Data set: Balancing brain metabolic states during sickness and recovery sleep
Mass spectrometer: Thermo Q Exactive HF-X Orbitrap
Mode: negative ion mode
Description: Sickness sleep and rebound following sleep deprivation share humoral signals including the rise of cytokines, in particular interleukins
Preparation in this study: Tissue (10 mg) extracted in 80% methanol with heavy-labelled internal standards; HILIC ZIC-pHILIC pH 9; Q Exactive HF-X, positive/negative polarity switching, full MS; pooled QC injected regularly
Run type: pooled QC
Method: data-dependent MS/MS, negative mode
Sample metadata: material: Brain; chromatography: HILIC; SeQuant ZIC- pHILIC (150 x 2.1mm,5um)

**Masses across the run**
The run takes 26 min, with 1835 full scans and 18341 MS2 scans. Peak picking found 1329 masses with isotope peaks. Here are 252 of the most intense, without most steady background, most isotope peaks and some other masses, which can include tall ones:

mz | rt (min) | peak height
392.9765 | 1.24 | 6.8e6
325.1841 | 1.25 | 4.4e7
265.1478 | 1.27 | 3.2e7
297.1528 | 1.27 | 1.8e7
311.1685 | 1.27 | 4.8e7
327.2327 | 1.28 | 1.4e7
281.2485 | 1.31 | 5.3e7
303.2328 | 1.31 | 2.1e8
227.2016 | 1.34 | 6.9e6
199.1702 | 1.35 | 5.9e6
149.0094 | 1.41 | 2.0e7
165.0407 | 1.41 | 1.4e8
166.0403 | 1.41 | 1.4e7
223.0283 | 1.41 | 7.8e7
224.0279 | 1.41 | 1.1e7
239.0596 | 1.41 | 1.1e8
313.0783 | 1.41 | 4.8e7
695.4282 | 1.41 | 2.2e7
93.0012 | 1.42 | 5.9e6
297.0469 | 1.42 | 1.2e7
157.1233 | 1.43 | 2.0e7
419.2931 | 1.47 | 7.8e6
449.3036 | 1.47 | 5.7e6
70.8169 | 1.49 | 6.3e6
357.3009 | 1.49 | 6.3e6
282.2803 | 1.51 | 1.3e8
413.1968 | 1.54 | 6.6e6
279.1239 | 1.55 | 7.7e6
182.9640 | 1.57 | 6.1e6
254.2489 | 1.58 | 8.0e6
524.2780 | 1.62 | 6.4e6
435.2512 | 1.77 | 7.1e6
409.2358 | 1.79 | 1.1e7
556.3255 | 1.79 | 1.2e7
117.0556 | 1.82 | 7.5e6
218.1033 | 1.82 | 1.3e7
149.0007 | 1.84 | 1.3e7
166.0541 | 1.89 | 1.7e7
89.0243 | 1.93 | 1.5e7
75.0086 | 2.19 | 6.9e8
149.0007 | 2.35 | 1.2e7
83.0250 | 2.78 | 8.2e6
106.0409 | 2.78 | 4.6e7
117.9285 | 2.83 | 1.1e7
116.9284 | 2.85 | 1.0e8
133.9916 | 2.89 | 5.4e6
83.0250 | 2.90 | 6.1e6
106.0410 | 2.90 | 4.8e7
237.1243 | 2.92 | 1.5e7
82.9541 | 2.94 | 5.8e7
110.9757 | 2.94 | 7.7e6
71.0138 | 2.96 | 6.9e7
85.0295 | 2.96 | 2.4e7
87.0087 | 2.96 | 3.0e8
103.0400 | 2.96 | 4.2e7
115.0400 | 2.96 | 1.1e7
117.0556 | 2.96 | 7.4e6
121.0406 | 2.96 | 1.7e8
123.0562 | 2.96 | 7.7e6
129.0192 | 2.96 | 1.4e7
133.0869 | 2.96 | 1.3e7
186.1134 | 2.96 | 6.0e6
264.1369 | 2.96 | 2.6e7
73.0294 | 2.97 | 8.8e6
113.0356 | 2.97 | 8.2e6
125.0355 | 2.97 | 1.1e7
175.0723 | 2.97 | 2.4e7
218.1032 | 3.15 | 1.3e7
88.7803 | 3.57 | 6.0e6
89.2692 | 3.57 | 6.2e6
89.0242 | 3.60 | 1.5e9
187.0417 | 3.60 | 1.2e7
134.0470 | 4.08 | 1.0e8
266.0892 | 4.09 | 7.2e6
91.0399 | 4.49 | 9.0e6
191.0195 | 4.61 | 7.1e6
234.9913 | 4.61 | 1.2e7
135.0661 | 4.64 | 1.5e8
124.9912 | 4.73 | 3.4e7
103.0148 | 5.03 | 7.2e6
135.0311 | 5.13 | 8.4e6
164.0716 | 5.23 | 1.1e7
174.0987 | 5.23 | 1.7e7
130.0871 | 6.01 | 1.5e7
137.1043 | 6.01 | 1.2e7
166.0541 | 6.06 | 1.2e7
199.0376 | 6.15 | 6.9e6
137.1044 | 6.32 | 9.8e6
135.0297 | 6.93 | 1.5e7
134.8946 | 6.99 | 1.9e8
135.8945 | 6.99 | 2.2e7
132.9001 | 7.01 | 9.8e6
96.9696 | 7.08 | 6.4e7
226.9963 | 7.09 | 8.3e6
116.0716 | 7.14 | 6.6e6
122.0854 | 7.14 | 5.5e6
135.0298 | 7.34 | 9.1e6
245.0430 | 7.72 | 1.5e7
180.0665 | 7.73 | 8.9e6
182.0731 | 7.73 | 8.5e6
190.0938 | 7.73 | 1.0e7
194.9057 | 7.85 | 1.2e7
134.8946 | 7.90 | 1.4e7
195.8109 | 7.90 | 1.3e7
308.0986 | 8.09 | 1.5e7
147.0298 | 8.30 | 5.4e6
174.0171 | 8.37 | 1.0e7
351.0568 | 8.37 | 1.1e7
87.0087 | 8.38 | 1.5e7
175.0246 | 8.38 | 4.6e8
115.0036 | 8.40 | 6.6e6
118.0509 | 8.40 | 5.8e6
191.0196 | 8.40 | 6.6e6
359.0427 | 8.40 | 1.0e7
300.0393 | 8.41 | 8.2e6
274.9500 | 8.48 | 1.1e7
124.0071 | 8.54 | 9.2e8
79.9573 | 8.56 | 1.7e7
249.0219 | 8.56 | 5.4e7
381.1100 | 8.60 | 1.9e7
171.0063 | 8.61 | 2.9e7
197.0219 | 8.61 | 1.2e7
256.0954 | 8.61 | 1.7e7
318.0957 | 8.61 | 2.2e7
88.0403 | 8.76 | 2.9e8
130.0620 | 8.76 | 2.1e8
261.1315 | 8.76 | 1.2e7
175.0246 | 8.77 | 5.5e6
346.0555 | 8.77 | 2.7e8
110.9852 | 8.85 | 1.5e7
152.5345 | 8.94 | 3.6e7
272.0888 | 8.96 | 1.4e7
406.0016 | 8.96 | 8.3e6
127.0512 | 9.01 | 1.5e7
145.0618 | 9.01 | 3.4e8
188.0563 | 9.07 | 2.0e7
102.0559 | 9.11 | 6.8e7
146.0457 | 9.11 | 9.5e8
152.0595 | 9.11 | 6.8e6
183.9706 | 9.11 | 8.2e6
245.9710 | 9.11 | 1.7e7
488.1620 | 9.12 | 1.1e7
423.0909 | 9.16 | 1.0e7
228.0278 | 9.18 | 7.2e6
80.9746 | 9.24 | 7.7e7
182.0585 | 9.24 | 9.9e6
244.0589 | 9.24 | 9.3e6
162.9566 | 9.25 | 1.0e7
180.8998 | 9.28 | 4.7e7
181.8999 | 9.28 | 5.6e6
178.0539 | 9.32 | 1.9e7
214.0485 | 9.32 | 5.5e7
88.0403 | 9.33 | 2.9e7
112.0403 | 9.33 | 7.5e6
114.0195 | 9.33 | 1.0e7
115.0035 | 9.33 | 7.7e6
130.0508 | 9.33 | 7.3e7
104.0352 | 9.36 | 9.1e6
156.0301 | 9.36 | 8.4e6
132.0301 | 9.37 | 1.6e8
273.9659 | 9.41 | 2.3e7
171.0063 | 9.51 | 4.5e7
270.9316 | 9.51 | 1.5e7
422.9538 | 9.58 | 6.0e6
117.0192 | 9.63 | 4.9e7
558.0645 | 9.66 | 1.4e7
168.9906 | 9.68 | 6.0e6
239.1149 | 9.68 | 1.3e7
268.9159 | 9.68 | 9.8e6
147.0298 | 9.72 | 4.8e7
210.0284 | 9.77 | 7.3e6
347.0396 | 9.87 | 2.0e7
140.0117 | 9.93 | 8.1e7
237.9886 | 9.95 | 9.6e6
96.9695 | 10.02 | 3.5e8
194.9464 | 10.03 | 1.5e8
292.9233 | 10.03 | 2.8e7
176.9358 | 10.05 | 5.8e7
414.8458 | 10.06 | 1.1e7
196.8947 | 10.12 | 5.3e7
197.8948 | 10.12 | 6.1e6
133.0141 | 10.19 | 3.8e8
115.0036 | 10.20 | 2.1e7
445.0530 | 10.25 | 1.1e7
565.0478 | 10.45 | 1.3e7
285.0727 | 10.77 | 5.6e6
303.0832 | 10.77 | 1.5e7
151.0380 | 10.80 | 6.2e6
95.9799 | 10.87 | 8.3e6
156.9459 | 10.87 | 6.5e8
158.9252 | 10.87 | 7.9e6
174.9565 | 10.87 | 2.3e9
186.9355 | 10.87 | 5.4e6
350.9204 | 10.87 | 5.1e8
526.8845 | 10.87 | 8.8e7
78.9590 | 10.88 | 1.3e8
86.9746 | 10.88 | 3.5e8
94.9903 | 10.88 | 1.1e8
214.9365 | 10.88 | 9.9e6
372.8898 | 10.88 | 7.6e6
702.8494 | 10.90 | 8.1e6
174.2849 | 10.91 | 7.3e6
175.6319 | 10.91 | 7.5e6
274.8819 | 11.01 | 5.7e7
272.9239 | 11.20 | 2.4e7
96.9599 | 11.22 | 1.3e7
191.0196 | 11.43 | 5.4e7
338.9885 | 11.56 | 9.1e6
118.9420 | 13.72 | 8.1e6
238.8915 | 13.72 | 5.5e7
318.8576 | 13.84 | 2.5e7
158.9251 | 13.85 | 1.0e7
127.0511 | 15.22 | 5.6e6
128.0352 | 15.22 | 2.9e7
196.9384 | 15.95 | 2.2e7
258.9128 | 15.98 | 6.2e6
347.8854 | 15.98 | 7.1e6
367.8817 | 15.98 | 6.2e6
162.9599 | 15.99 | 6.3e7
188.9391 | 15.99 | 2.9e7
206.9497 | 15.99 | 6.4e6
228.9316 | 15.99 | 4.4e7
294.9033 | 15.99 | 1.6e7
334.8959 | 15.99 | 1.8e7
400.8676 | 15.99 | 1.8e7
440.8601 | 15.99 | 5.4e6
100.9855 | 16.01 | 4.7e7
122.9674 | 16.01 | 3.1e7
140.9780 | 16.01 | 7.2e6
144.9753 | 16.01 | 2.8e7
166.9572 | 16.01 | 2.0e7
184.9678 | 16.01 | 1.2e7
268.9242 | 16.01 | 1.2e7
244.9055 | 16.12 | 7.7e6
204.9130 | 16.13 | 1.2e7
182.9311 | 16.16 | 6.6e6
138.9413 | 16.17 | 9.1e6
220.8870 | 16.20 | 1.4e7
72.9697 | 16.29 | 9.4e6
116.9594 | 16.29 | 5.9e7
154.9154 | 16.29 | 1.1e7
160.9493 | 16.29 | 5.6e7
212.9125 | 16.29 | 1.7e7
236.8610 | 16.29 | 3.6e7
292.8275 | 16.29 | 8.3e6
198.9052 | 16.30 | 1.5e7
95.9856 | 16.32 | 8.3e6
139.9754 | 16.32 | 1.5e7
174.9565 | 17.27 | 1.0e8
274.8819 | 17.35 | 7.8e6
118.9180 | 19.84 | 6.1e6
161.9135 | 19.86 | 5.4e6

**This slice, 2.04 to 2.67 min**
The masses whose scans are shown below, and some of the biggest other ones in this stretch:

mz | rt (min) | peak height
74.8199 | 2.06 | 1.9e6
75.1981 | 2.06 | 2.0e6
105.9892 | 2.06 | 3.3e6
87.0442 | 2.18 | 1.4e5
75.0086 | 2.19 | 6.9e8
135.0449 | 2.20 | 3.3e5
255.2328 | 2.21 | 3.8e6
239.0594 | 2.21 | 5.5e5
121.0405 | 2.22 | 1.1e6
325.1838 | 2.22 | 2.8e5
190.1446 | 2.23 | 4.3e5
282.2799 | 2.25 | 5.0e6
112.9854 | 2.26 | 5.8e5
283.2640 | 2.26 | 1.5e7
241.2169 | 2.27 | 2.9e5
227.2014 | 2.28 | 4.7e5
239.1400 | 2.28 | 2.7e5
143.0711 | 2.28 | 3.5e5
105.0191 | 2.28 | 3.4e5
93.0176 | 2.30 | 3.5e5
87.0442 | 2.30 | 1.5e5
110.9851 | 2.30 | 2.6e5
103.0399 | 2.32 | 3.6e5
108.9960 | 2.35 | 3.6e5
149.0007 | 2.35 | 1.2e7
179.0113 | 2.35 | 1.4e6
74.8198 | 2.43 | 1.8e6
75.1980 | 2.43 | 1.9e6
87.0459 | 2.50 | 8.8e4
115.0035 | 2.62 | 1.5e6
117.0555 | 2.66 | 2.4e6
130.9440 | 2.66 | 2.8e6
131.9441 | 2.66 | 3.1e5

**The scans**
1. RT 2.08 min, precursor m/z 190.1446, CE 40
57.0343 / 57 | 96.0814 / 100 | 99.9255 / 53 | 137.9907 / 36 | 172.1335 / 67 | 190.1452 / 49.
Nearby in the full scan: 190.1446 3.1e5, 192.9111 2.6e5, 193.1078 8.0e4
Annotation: Composition C9H20NO3-; not identified further.
Ranked candidates for C9H21NO3 [M-H]-:
Triisopropanolamine, CC(O)CN(CC(C)O)CC(C)O (0.25)
1-[bis(1-hydroxypropyl)amino]propan-1-ol, CCC(O)N(C(O)CC)C(O)CC (0.06)
other (0.69)
Fragment ions:
190.1452: C9H20NO3- (precursor)
172.1335: C9H18NO2- loss of H2O
96.0814: C6H10N-
57.0343: C3H5O-

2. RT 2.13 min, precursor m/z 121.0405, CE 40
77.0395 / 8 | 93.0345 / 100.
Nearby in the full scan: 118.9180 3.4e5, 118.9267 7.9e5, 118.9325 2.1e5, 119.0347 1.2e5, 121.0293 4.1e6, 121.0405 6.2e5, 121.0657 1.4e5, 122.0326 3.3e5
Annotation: Composition C6H5N2O-; not identified further. The spectrum may be mixed.

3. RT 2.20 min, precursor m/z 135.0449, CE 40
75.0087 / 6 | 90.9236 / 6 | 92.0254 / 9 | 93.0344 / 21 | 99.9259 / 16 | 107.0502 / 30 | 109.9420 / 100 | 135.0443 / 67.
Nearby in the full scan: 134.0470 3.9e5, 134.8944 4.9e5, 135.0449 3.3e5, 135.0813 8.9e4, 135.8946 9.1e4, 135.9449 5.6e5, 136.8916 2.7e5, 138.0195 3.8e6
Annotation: C8H7O2-; most likely C8H8O2 as [M-H]-. No structure assigned. The spectrum may be mixed.

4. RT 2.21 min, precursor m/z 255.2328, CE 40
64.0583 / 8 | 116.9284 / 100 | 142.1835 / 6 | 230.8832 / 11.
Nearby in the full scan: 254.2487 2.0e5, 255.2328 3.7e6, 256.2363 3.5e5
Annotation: Composition C16H31O2-; not identified further. Some main peaks are unassigned, so the spectrum may be mixed.

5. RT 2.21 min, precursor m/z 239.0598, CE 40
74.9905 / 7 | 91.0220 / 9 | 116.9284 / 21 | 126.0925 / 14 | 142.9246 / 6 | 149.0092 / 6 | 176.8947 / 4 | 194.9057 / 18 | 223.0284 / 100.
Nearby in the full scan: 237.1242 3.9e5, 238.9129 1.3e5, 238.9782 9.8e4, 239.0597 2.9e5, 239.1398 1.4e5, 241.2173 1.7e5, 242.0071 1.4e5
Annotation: Tentative formulas, best first: C8H15O6S- 0.32. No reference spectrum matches. The spectrum may be mixed.

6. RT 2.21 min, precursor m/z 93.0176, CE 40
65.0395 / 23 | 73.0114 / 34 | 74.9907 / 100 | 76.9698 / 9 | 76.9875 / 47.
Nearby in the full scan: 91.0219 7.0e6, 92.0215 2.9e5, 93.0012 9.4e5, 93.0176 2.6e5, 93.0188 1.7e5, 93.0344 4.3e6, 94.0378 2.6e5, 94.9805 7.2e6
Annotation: Mass differences fit HF to 73.0114. No confident formula. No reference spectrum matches. The spectrum may be mixed.

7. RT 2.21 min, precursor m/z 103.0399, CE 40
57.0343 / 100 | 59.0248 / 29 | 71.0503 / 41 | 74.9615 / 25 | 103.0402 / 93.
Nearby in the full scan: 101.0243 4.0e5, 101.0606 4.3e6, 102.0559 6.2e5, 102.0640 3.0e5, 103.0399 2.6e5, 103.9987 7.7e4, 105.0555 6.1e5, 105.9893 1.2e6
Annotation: Composition C4H7O3-; not identified further.
Fragment ions:
103.0402: C4H7O3- (precursor)
57.0343: C3H5O- loss of CH2O2

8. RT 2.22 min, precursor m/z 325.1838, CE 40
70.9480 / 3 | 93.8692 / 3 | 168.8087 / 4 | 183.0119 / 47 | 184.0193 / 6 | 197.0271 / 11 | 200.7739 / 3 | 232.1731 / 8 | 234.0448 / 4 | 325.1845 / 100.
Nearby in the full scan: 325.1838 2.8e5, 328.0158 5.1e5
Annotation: C18H29O3S-; most likely C18H30O3S as [M-H]-. No structure assigned. Likely class: Benzene and substituted derivatives.
Ranked candidates for C18H30O3S [M-H]-:
4-dodecan-3-ylbenzenesulfonic acid, CCCCCCCCCC(CC)c1ccc(S(=O)(=O)O)cc1 (0.13)
4-dodecan-6-ylbenzenesulfonic acid, CCCCCCC(CCCCC)c1ccc(S(=O)(=O)O)cc1 (0.07)
3-dodecan-3-ylbenzenesulfonic acid, CCCCCCCCCC(CC)c1cccc(S(=O)(=O)O)c1 (0.05)
4-dodecan-2-ylbenzenesulfonic acid, CCCCCCCCCCC(C)c1ccc(S(=O)(=O)O)cc1 (0.05)
other (0.70)
Fragment ions:
325.1845: C18H29O3S- (precursor)
197.0271: C9H9O3S-
184.0193: C8H8O3S-•
183.0119: C8H7O3S-

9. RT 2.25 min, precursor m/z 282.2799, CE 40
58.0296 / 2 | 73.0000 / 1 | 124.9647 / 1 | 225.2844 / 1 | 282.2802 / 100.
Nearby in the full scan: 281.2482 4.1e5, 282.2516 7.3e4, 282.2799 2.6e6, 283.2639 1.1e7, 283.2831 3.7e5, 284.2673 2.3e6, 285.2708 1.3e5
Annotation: C18H36NO-; most likely C18H37NO as [M-H]-. No structure assigned.

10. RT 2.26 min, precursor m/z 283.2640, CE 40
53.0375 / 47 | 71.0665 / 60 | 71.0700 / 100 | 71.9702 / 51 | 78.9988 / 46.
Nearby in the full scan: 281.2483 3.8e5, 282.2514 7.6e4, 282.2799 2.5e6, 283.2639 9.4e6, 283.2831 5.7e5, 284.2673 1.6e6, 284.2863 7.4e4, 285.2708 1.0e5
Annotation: Composition C18H35O2-; not identified further. Some main peaks are unassigned, so the spectrum may be mixed.

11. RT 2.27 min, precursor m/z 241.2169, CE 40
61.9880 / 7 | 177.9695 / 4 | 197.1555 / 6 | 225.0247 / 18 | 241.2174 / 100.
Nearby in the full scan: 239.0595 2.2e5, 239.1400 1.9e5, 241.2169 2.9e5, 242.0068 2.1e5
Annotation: Ion formula probably C15H29O2-.

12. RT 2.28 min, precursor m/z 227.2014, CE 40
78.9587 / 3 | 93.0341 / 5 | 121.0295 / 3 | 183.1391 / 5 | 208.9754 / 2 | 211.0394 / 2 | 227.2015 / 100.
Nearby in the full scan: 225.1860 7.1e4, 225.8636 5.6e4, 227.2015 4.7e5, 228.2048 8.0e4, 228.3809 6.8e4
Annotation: C14H27O2-; most likely C14H28O2 as [M-H]-. No structure assigned.

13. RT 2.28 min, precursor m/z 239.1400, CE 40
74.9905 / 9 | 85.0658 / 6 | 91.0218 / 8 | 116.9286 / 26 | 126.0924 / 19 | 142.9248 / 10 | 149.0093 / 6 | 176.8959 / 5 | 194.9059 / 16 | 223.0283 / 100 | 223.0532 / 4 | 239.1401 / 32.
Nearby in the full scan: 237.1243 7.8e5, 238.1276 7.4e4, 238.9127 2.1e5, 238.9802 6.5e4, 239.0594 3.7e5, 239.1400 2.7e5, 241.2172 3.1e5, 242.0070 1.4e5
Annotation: By mass alone: 126.0924 C7H12NO-, 85.0658 C5H9O-. No confident formula. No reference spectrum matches. The spectrum may be mixed.

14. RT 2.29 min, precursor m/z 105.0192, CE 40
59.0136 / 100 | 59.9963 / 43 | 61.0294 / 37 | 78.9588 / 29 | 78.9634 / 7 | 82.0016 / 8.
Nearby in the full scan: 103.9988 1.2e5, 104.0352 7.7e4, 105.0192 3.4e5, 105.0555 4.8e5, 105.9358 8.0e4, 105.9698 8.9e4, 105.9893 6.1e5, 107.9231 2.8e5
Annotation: Composition C3H5O4-; not identified further.
Fragment ions:
61.0294: C2H5O2- loss of CO2
59.0136: C2H3O2- loss of CH2O2

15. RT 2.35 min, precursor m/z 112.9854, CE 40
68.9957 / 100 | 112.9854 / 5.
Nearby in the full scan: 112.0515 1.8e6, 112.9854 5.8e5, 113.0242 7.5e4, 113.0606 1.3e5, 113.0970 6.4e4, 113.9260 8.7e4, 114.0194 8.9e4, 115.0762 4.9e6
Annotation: [M-H]- of C2HF3O2; a weak lead is Trifluoroacetic acid, O=C(O)C(F)(F)F or something close to it. Likely class: Carboxylic acids and derivatives.
Ranked candidates for C2HF3O2 [M-H]-:
Trifluoroacetic acid, O=C(O)C(F)(F)F (0.49)
other (0.51)
Fragment ions:
112.9854: C2F3O2- (precursor)
68.9957: CF3- loss of CO2

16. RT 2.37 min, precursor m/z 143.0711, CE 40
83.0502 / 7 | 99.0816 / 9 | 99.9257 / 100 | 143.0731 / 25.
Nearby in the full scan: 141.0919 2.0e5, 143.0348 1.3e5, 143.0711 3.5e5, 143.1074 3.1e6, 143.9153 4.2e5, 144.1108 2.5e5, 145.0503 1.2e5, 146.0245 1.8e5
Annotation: Composition C7H11O3-; not identified further. The spectrum may be mixed.

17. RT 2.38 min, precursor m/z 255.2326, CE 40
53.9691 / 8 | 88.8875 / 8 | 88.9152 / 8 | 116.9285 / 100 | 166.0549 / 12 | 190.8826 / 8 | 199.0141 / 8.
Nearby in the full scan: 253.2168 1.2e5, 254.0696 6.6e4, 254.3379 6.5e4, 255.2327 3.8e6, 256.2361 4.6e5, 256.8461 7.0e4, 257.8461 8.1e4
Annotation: Ion formula probably C16H31O2-. Some main peaks are unassigned, so the spectrum may be mixed.

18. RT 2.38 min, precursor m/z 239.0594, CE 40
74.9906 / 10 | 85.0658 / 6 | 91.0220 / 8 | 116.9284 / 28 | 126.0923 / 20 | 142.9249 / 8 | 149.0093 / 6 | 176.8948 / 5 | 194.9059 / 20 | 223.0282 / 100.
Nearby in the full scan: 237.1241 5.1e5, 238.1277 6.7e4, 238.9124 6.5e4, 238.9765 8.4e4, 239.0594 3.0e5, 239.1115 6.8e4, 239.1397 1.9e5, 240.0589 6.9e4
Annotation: Tentative formulas, best first: C8H15O6S- 0.59. If right, neutral C8H16O6S, [M-H]-. If C8H15O6S-: peaks explained: 223.0282 C7H11O6S-, 149.0093 C4H5O6-, 91.0220 C3H7OS-, 85.0658 C5H9O-, 74.9906 C2H3OS-. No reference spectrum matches. The spectrum may be mixed.

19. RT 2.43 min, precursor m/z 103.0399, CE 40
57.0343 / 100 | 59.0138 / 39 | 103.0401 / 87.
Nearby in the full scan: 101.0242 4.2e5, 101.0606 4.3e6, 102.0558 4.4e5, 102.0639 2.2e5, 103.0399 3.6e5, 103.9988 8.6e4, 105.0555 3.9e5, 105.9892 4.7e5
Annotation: Composition C4H7O3-; not identified further.
Fragment ions:
103.0401: C4H7O3- (precursor)
59.0138: C2H3O2- loss of C2H4O
57.0343: C3H5O- loss of CH2O2

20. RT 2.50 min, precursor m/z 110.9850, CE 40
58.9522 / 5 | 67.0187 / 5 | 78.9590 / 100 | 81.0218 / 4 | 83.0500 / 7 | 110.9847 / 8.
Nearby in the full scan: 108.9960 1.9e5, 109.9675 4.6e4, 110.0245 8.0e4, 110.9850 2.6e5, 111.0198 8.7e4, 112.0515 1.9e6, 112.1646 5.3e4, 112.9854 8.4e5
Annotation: CH4O4P-; most likely CH5O4P as [M-H]-. No structure assigned.
Ranked candidates for CH5O4P [M-H]-:
Methyl dihydrogen phosphate, COP(=O)(O)O (0.21)
(Hydroxymethyl)phosphonic acid, O=P(O)(O)CO (0.05)
other (0.74)
Fragment ions:
110.9847: CH4O4P- (precursor)
78.9590: O3P- loss of CH4O

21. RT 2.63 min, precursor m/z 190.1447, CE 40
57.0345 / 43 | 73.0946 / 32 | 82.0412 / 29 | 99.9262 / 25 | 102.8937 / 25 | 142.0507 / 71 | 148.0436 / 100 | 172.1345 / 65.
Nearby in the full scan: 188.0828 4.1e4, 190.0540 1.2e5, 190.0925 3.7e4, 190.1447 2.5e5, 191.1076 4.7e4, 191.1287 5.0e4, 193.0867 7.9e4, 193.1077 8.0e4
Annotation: Composition C9H20NO3-; not identified further. Some main peaks are unassigned, so the spectrum may be mixed.

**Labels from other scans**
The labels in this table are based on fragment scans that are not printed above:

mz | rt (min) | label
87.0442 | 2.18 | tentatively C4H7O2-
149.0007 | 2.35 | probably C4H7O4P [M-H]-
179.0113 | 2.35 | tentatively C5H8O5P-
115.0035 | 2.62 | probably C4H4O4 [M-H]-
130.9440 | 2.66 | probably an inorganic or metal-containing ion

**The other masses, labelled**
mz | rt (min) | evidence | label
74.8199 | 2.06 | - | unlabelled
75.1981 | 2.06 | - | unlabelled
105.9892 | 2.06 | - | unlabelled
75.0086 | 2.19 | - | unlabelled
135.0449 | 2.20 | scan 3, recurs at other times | probably C8H8O2 [M-H]- (the spectrum may be mixed) (perhaps background, or a peak's tail)
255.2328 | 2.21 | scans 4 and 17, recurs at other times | probably C16H31O2- (the spectrum may be mixed) (perhaps background, or a peak's tail)
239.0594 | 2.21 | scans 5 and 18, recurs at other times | unlabelled (perhaps background, or a peak's tail)
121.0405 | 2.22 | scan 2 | probably C6H5N2O- (the spectrum may be mixed)
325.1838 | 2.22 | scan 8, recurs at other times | probably C18H30O3S [M-H]- (perhaps background, or a peak's tail)
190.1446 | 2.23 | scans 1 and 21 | C9H20NO3-
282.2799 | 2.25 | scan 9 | probably C18H37NO [M-H]-
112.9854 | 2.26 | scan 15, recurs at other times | tentatively Trifluoroacetic acid or an isomer, C2HF3O2 [M-H]-, usually a lab contaminant (perhaps background, or a peak's tail)
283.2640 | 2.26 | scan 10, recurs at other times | probably C18H35O2- (the spectrum may be mixed) (perhaps background, or a peak's tail)
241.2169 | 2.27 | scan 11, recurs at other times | tentatively C15H29O2- (perhaps background, or a peak's tail)
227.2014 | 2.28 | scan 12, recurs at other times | probably C14H28O2 [M-H]- (perhaps background, or a peak's tail)
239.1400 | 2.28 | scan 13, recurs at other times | unlabelled (perhaps background, or a peak's tail)
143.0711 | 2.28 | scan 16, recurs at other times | probably C7H11O3- (the spectrum may be mixed) (perhaps background, or a peak's tail)
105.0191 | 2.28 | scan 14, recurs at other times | C3H5O4- (perhaps background, or a peak's tail)
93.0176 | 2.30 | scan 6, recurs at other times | unlabelled (perhaps background, or a peak's tail)
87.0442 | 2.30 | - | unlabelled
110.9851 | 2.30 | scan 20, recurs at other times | probably CH5O4P [M-H]- (perhaps background, or a peak's tail)
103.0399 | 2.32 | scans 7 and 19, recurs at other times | C4H7O3- (perhaps background, or a peak's tail)
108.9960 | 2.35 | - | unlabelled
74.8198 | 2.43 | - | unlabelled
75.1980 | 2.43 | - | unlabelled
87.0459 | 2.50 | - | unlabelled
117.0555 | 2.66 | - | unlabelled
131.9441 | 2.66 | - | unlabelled